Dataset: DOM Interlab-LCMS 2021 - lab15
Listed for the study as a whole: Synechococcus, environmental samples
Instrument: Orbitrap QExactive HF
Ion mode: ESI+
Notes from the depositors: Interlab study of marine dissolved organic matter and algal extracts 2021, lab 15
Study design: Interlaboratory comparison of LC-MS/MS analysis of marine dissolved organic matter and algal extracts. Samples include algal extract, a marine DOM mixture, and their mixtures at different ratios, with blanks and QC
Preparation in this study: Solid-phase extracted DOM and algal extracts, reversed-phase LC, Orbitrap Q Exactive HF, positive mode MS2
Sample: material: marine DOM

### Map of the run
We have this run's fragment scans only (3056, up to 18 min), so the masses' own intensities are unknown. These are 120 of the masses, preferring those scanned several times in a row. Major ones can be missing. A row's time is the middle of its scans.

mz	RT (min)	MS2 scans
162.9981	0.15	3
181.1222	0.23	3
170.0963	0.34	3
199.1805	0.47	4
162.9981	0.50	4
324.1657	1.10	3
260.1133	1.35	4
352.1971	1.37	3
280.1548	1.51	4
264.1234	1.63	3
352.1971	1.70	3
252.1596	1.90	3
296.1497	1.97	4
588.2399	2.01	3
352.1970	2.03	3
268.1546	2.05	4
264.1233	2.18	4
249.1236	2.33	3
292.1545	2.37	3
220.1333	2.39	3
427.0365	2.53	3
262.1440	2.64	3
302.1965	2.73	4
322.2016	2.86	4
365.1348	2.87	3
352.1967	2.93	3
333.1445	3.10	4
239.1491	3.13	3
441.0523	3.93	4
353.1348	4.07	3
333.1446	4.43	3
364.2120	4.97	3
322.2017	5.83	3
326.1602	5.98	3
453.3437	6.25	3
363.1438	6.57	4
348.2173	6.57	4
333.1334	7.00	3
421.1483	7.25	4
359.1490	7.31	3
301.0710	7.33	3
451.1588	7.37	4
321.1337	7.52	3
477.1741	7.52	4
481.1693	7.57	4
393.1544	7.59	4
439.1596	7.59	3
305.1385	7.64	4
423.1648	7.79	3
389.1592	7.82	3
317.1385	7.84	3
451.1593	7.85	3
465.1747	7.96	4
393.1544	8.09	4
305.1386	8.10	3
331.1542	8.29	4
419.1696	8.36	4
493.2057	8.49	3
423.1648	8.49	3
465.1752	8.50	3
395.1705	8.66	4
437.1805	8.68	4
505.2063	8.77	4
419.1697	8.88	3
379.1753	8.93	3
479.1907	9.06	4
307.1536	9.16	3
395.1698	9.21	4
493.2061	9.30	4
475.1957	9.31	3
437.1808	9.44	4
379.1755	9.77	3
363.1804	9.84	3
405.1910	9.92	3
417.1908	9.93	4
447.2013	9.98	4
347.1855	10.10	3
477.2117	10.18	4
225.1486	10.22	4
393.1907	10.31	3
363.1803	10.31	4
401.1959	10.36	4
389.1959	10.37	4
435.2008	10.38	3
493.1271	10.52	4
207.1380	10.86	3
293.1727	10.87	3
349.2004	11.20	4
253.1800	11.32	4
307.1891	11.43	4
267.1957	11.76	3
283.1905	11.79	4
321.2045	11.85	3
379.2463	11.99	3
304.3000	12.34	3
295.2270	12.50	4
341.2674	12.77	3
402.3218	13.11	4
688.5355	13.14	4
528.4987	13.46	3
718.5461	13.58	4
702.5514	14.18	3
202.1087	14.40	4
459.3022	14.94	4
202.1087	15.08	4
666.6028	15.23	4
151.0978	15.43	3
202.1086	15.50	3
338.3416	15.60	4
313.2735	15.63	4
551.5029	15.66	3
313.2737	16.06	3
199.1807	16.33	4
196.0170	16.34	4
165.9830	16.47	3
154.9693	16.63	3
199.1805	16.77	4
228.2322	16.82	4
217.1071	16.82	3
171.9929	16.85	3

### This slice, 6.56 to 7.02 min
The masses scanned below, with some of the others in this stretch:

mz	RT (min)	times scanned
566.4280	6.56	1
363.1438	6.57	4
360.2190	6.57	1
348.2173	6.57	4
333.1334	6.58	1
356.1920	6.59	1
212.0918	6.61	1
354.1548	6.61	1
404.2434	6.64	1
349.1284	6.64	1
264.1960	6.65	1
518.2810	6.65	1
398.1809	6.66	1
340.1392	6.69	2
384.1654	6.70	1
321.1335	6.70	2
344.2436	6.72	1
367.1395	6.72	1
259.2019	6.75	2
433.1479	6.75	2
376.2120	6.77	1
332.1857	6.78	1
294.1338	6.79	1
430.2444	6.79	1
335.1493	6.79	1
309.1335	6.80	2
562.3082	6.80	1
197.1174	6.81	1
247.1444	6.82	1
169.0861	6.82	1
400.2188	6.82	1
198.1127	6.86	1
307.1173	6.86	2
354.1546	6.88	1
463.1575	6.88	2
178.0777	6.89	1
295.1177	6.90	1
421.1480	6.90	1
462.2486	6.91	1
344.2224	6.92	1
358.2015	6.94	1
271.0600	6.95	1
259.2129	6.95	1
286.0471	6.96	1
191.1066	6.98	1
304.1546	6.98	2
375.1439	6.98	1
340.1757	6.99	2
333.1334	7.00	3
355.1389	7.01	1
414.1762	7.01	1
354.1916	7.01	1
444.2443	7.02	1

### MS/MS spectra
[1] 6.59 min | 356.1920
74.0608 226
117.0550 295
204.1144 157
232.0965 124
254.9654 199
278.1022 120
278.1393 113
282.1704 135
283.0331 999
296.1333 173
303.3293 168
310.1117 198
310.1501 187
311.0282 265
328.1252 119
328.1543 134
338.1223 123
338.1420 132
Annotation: Losses from the precursor: C2H6O to 310.1501. Low-mass fragments fit 117.0550 C5H9O3+, 74.0608 C3H8NO+. No formula scored well. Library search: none.

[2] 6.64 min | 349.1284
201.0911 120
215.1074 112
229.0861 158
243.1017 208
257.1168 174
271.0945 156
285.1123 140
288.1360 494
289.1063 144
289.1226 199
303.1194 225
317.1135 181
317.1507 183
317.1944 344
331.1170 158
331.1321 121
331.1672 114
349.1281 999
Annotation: Ion formula C18H21O7+; adduct and structure open. This scan alone may not settle the call.

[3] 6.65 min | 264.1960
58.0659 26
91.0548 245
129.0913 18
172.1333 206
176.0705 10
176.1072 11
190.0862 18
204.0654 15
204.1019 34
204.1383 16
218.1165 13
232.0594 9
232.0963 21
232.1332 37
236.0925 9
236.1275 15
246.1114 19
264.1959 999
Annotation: Ion formula probably C16H26NO2+.
Peak formulas, by exact mass: m/z 58.0659 C3H8N+ | m/z 91.0548 C7H7+ | m/z 129.0913 C7H13O2+ | m/z 172.1333 C9H18NO2+ (loss of C7H8) | m/z 176.1072 C11H14NO+ (loss of C5H12O) | m/z 204.1383 C13H18NO+ (loss of C3H8O) | m/z 264.1959 precursor

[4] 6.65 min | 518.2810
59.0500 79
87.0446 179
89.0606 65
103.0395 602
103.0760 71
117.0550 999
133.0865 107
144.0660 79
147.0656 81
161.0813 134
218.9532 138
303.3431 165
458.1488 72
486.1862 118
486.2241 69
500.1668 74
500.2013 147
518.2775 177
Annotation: Tentatively COC(=O)COCCOCCOCCOCCOCCOCCOCCOCCOCC(=O)O or a related isomer (C21H40O13, [M+NH4]+). Likely class: Carboxylic acids and derivatives.
Peak formulas, by exact mass: m/z 59.0500 C3H7O+ | m/z 87.0446 C4H7O2+ | m/z 89.0606 C4H9O2+ | m/z 103.0395 C4H7O3+ | m/z 103.0760 C5H11O2+ | m/z 117.0550 C5H9O3+ | m/z 133.0865 C6H13O3+ | m/z 147.0656 C6H11O4+ | m/z 161.0813 C7H13O4+ | m/z 518.2775 precursor
Structure candidates for C21H40O13 [M+NH4]+, most likely first: COC(=O)COCCOCCOCCOCCOCCOCCOCCOCCOCC(=O)O: 0.41 | other: 0.59

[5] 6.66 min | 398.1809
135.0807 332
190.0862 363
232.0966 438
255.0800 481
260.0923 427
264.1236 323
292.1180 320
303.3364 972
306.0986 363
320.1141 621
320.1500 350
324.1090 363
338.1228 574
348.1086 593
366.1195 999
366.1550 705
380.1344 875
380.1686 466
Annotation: Losses from the precursor: CH4O to 366.1550. Low-mass fragments fit 135.0807 C9H11O+. No formula scored well. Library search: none.

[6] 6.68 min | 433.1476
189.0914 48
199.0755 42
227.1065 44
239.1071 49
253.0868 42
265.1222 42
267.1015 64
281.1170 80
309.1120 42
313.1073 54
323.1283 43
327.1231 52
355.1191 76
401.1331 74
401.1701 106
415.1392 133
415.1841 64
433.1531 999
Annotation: Losses from the precursor: H2O to 415.1392. No formula scored well. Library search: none.

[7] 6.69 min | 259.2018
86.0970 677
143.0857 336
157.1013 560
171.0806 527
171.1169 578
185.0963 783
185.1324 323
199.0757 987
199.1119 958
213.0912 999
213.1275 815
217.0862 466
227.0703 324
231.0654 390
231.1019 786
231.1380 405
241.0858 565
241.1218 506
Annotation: Low-mass fragments fit 86.0970 C5H12N+. Commonly read as 86.0970 (leucine or isoleucine immonium), though other structures fit. No formula scored well. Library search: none.

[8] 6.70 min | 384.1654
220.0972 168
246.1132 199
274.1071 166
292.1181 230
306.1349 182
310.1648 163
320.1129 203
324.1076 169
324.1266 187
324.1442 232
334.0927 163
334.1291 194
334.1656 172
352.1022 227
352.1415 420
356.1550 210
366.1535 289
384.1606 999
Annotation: Ion formula probably C18H26NO8+.
Peak formulas, by exact mass: m/z 220.0972 C12H14NO3+ | m/z 246.1132 C14H16NO3+ | m/z 292.1181 C15H18NO5+ (loss of C3H8O3) | m/z 306.1349 C16H20NO5+ (loss of C2H6O3) | m/z 310.1648 C16H24NO5+ (loss of C2H2O3) | m/z 320.1129 C16H18NO6+ | m/z 324.1442 C16H22NO6+ (loss of C2H4O2) | m/z 334.1291 C17H20NO6+ | m/z 352.1415 C17H22NO7+ (loss of CH4O)

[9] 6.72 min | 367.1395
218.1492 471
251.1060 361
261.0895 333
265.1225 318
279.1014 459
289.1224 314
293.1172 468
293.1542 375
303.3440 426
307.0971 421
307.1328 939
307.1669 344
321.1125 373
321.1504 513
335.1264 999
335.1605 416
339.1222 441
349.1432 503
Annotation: Ion formula probably C18H23O8+. This spectrum alone may not be enough to confirm it.

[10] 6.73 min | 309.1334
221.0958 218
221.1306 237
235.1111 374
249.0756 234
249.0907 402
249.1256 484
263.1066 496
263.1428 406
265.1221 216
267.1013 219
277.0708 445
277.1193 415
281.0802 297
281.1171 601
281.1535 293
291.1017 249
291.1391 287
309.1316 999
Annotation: Ion formula C16H21O6+; adduct and structure open. This ion alone may not settle the call.

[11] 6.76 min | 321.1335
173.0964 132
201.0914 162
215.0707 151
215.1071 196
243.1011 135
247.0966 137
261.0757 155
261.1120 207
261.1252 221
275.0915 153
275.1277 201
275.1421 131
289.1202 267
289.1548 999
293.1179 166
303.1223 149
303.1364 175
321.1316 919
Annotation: Ion formula probably C17H21O6+.

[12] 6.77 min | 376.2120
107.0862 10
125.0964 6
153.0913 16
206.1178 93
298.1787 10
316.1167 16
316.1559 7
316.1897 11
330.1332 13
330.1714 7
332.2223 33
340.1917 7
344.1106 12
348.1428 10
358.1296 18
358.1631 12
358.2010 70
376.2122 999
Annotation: Ion formula probably C21H30NO5+.
Peak formulas, by exact mass: m/z 107.0862 C8H11+ | m/z 125.0964 C8H13O+ | m/z 153.0913 C9H13O2+ | m/z 206.1178 C12H16NO2+ | m/z 298.1787 C16H26O5+• | m/z 316.1559 C18H22NO4+ (loss of C3H8O) | m/z 330.1714 C19H24NO4+ (loss of C2H6O) | m/z 332.2223 C20H30NO3+ (loss of CO2) | m/z 340.1917 C21H26NO3+ (loss of 2 H2O) | m/z 376.2122 precursor

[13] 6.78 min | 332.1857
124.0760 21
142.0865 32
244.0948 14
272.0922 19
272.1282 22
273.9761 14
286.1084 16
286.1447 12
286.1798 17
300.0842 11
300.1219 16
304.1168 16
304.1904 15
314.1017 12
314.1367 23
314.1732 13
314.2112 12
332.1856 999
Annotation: Ion formula C19H26NO4+; adduct and structure open.

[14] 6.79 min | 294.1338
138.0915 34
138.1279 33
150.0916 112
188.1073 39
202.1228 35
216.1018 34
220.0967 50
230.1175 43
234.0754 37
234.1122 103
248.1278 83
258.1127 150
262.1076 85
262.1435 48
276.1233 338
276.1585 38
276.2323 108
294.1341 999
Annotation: Ion C15H20NO5+, likely [M+H]+ of C15H19NO5; structure open.
Peak formulas, by exact mass: m/z 138.0915 C8H12NO+ | m/z 138.1279 C9H16N+ | m/z 150.0916 C9H12NO+ | m/z 188.1073 C12H14NO+ | m/z 202.1228 C13H16NO+ (loss of C2H4O4) | m/z 216.1018 C13H14NO2+ (loss of C2H6O3) | m/z 220.0967 C12H14NO3+ (loss of C3H6O2) | m/z 230.1175 C14H16NO2+ (loss of CH2O2 + H2O) | m/z 258.1127 C15H16NO3+ (loss of 2 H2O) | m/z 262.1076 C14H16NO4+ (loss of CH4O) | m/z 276.1233 C15H18NO4+ (loss of H2O) | m/z 294.1341 precursor

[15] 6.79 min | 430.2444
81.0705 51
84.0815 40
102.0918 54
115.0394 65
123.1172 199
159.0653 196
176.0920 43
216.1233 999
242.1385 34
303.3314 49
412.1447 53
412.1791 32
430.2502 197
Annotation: Likely COC(=O)CCC(=O)OCCN1C(C)(C)CC(OC(=O)CCC(=O)OC)CC1(C)C (C21H35NO8, [M+H]+).
Peak formulas, by exact mass: m/z 81.0705 C6H9+ | m/z 84.0815 C5H10N+ tetrahydropyridinium (piperidine type) | m/z 102.0918 C5H12NO+ | m/z 115.0394 C5H7O3+ (piece *C(=O)CCC(=O)OC) | m/z 123.1172 C9H15+ | m/z 159.0653 C7H11O4+ (piece *CCOC(=O)CCC(=O)OC) | m/z 176.0920 C7H14NO4+ | m/z 216.1233 C10H18NO4+ | m/z 430.2502 precursor
Structure candidates for C21H35NO8 [M+H]+, most likely first: COC(=O)CCC(=O)OCCN1C(C)(C)CC(OC(=O)CCC(=O)OC)CC1(C)C: 0.75 | other: 0.25

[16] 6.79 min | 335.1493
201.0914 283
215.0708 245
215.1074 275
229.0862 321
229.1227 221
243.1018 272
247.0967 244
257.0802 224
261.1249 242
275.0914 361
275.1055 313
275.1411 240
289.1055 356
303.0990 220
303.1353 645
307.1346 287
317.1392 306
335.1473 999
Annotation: Ion formula probably C18H23O6+. This scan alone may not settle the call.
Peak formulas, by exact mass: m/z 201.0914 C13H13O2+ | m/z 215.0708 C13H11O3+ | m/z 215.1074 C14H15O2+ | m/z 229.0862 C14H13O3+ | m/z 229.1227 C15H17O2+ | m/z 243.1018 C15H15O3+ (loss of C3H8O3) | m/z 247.0967 C14H15O4+ (loss of C4H8O2) | m/z 275.0914 C15H15O5+ (loss of C3H8O) | m/z 317.1392 C18H21O5+ (loss of H2O) | m/z 335.1473 precursor

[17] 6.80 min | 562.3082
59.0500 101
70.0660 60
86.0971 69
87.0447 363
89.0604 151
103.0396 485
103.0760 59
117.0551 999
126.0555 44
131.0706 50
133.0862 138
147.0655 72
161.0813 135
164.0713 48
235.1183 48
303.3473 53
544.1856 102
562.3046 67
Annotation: Tentatively COC(=O)COCCOCCOCCOCCOCCOCCOCCOCCOCCOCC(=O)O (C23H44O14, [M+NH4]+). Likely class: Carboxylic acids and derivatives.
Peak formulas, by exact mass: m/z 59.0500 C3H7O+ | m/z 87.0447 C4H7O2+ | m/z 89.0604 C4H9O2+ | m/z 103.0396 C4H7O3+ | m/z 103.0760 C5H11O2+ | m/z 117.0551 C5H9O3+ | m/z 131.0706 C6H11O3+ | m/z 133.0862 C6H13O3+ | m/z 147.0655 C6H11O4+ | m/z 161.0813 C7H13O4+ | m/z 164.0713 C9H10NO2+ | m/z 235.1183 C10H19O6+ | m/z 562.3046 precursor
Structure candidates for C23H44O14 [M+NH4]+, most likely first: COC(=O)COCCOCCOCCOCCOCCOCCOCCOCCOCCOCC(=O)O: 0.59 | other: 0.41

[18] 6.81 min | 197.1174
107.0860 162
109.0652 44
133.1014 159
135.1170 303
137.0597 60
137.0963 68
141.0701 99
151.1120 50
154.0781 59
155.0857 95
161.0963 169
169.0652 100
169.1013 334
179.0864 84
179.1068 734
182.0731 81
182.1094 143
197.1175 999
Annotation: Likely Loliolide, CC1(C)CC(O)CC2(C)OC(=O)C=C12 (C11H16O3, [M+H]+).
Peak formulas, by exact mass: m/z 107.0860 C8H11+ (loss of C3H6O3) | m/z 109.0652 C7H9O+ (loss of C4H8O2) | m/z 133.1014 C10H13+ (loss of CH2O2 + H2O) | m/z 135.1170 C10H15+ (loss of CH2O3) | m/z 137.0597 C8H9O2+ (loss of C3H8O) | m/z 137.0963 C9H13O+ (loss of C2H4O2) | m/z 151.1120 C10H15O+ (loss of CH2O2) | m/z 161.0963 C11H13O+ (loss of 2 H2O) | m/z 179.1068 C11H15O2+ (loss of H2O) | m/z 197.1175 precursor
Structure candidates for C11H16O3 [M+H]+, most likely first: Loliolide, CC1(C)CC(O)CC2(C)OC(=O)C=C12: 0.80 | other: 0.20

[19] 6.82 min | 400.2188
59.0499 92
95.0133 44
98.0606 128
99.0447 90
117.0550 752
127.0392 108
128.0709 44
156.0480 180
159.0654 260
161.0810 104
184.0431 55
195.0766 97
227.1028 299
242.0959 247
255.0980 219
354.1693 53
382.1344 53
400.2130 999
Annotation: Low-mass fragments fit 128.0709 C6H10NO2+, 127.0392 C6H7O3+, 117.0550 C5H9O3+, 99.0447 C5H7O2+, 98.0606 C5H8NO+, 95.0133 C5H3O2+, 59.0499 C3H7O+. No formula scored well. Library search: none.

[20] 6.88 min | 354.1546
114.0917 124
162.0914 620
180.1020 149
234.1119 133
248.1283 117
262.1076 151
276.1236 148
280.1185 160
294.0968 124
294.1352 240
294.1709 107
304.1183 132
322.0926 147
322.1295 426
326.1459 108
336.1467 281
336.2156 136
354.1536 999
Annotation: Losses from the precursor: CH4O to 322.1295, C2H4O2 to 294.1352. Low-mass fragments fit 114.0917 C6H12NO+. No formula scored well. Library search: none.

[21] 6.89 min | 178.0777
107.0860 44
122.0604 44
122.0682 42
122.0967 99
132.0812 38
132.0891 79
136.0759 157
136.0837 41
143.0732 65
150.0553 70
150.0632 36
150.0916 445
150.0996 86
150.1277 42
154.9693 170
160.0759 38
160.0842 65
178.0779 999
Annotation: No formula scored well. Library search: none.

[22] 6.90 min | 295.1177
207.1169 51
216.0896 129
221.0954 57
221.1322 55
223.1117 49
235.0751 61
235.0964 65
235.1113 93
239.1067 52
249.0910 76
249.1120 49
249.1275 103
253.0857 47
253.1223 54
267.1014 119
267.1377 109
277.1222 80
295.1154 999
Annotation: Losses from the precursor: CH2O2 to 249.1120, C2H4O2 to 235.0964. No formula scored well. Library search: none.

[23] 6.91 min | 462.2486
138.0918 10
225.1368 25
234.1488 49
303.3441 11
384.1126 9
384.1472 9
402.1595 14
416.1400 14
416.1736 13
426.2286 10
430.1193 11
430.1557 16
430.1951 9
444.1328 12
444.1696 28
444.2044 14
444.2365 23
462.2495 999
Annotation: Losses from the precursor: 2 H2O to 426.2286. Low-mass fragments fit 138.0918 C8H12NO+. No formula scored well. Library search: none.

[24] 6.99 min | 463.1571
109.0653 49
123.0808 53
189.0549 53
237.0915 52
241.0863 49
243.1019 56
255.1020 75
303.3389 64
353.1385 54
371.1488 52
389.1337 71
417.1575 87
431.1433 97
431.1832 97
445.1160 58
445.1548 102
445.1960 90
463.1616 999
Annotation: Ion formula probably C21H28NaO10+.
Peak formulas, by exact mass: m/z 109.0653 C7H9O+ | m/z 123.0808 C8H11O+ | m/z 189.0549 C11H9O3+ | m/z 237.0915 C16H13O2+ | m/z 241.0863 C15H13O3+ | m/z 243.1019 C15H15O3+ | m/z 255.1020 C16H15O3+ | m/z 353.1385 C19H22NaO5+ | m/z 463.1616 precursor

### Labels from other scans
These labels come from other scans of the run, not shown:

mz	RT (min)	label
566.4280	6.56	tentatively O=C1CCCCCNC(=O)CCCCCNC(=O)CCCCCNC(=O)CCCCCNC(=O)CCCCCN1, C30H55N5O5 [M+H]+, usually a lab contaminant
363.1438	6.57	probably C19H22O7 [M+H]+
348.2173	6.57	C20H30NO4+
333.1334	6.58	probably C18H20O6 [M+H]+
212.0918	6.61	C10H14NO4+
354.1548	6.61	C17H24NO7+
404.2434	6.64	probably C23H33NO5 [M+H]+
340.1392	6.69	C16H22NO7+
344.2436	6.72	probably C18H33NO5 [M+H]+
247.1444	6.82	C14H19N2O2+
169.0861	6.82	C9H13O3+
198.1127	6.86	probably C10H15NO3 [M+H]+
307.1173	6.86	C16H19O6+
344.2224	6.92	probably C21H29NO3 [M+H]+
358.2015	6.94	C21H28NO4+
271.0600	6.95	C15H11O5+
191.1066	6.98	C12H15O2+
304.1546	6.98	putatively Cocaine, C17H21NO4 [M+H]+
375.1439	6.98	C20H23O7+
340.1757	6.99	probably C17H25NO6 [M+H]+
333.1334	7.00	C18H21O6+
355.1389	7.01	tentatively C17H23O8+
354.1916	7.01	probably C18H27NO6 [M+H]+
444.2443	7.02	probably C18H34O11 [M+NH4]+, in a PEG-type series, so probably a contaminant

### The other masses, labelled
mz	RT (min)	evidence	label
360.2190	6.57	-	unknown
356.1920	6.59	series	likely a PEG-type polymer or detergent, in a series 44.026 Da apart in neutral mass
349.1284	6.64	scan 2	probably C18H21O7+
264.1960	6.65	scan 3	tentatively C16H26NO2+
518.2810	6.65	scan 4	tentatively COC(=O)COCCOCCOCCOCCOCCOCCOCCOCCOCC(=O)O or an isomer, C21H40O13 [M+NH4]+, usually a lab contaminant
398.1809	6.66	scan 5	unknown
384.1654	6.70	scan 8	tentatively C18H26NO8+
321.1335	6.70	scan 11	tentatively C17H21O6+
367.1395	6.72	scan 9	tentatively C18H23O8+
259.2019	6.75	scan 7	unknown
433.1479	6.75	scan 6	unknown
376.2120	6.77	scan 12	tentatively C21H30NO5+
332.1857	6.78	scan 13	probably C19H26NO4+
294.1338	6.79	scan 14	probably C15H19NO5 [M+H]+
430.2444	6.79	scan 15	likely COC(=O)CCC(=O)OCCN1C(C)(C)CC(OC(=O)CCC(=O)OC)CC1(C)C, C21H35NO8 [M+H]+, usually a lab contaminant
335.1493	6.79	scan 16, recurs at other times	tentatively C18H23O6+ (perhaps background, or a peak's tail)
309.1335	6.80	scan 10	probably C16H21O6+
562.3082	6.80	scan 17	tentatively COC(=O)COCCOCCOCCOCCOCCOCCOCCOCCOCCOCC(=O)O, C23H44O14 [M+NH4]+, usually a lab contaminant
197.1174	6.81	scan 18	likely Loliolide, C11H16O3 [M+H]+
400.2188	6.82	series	likely a PEG-type polymer or detergent, in a series 44.026 Da apart in neutral mass
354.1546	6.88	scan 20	unknown
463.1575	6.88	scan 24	tentatively C21H28NaO10+
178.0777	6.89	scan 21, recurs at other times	unknown (perhaps background, or a peak's tail)
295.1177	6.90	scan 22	unknown
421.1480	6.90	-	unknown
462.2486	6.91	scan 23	unknown
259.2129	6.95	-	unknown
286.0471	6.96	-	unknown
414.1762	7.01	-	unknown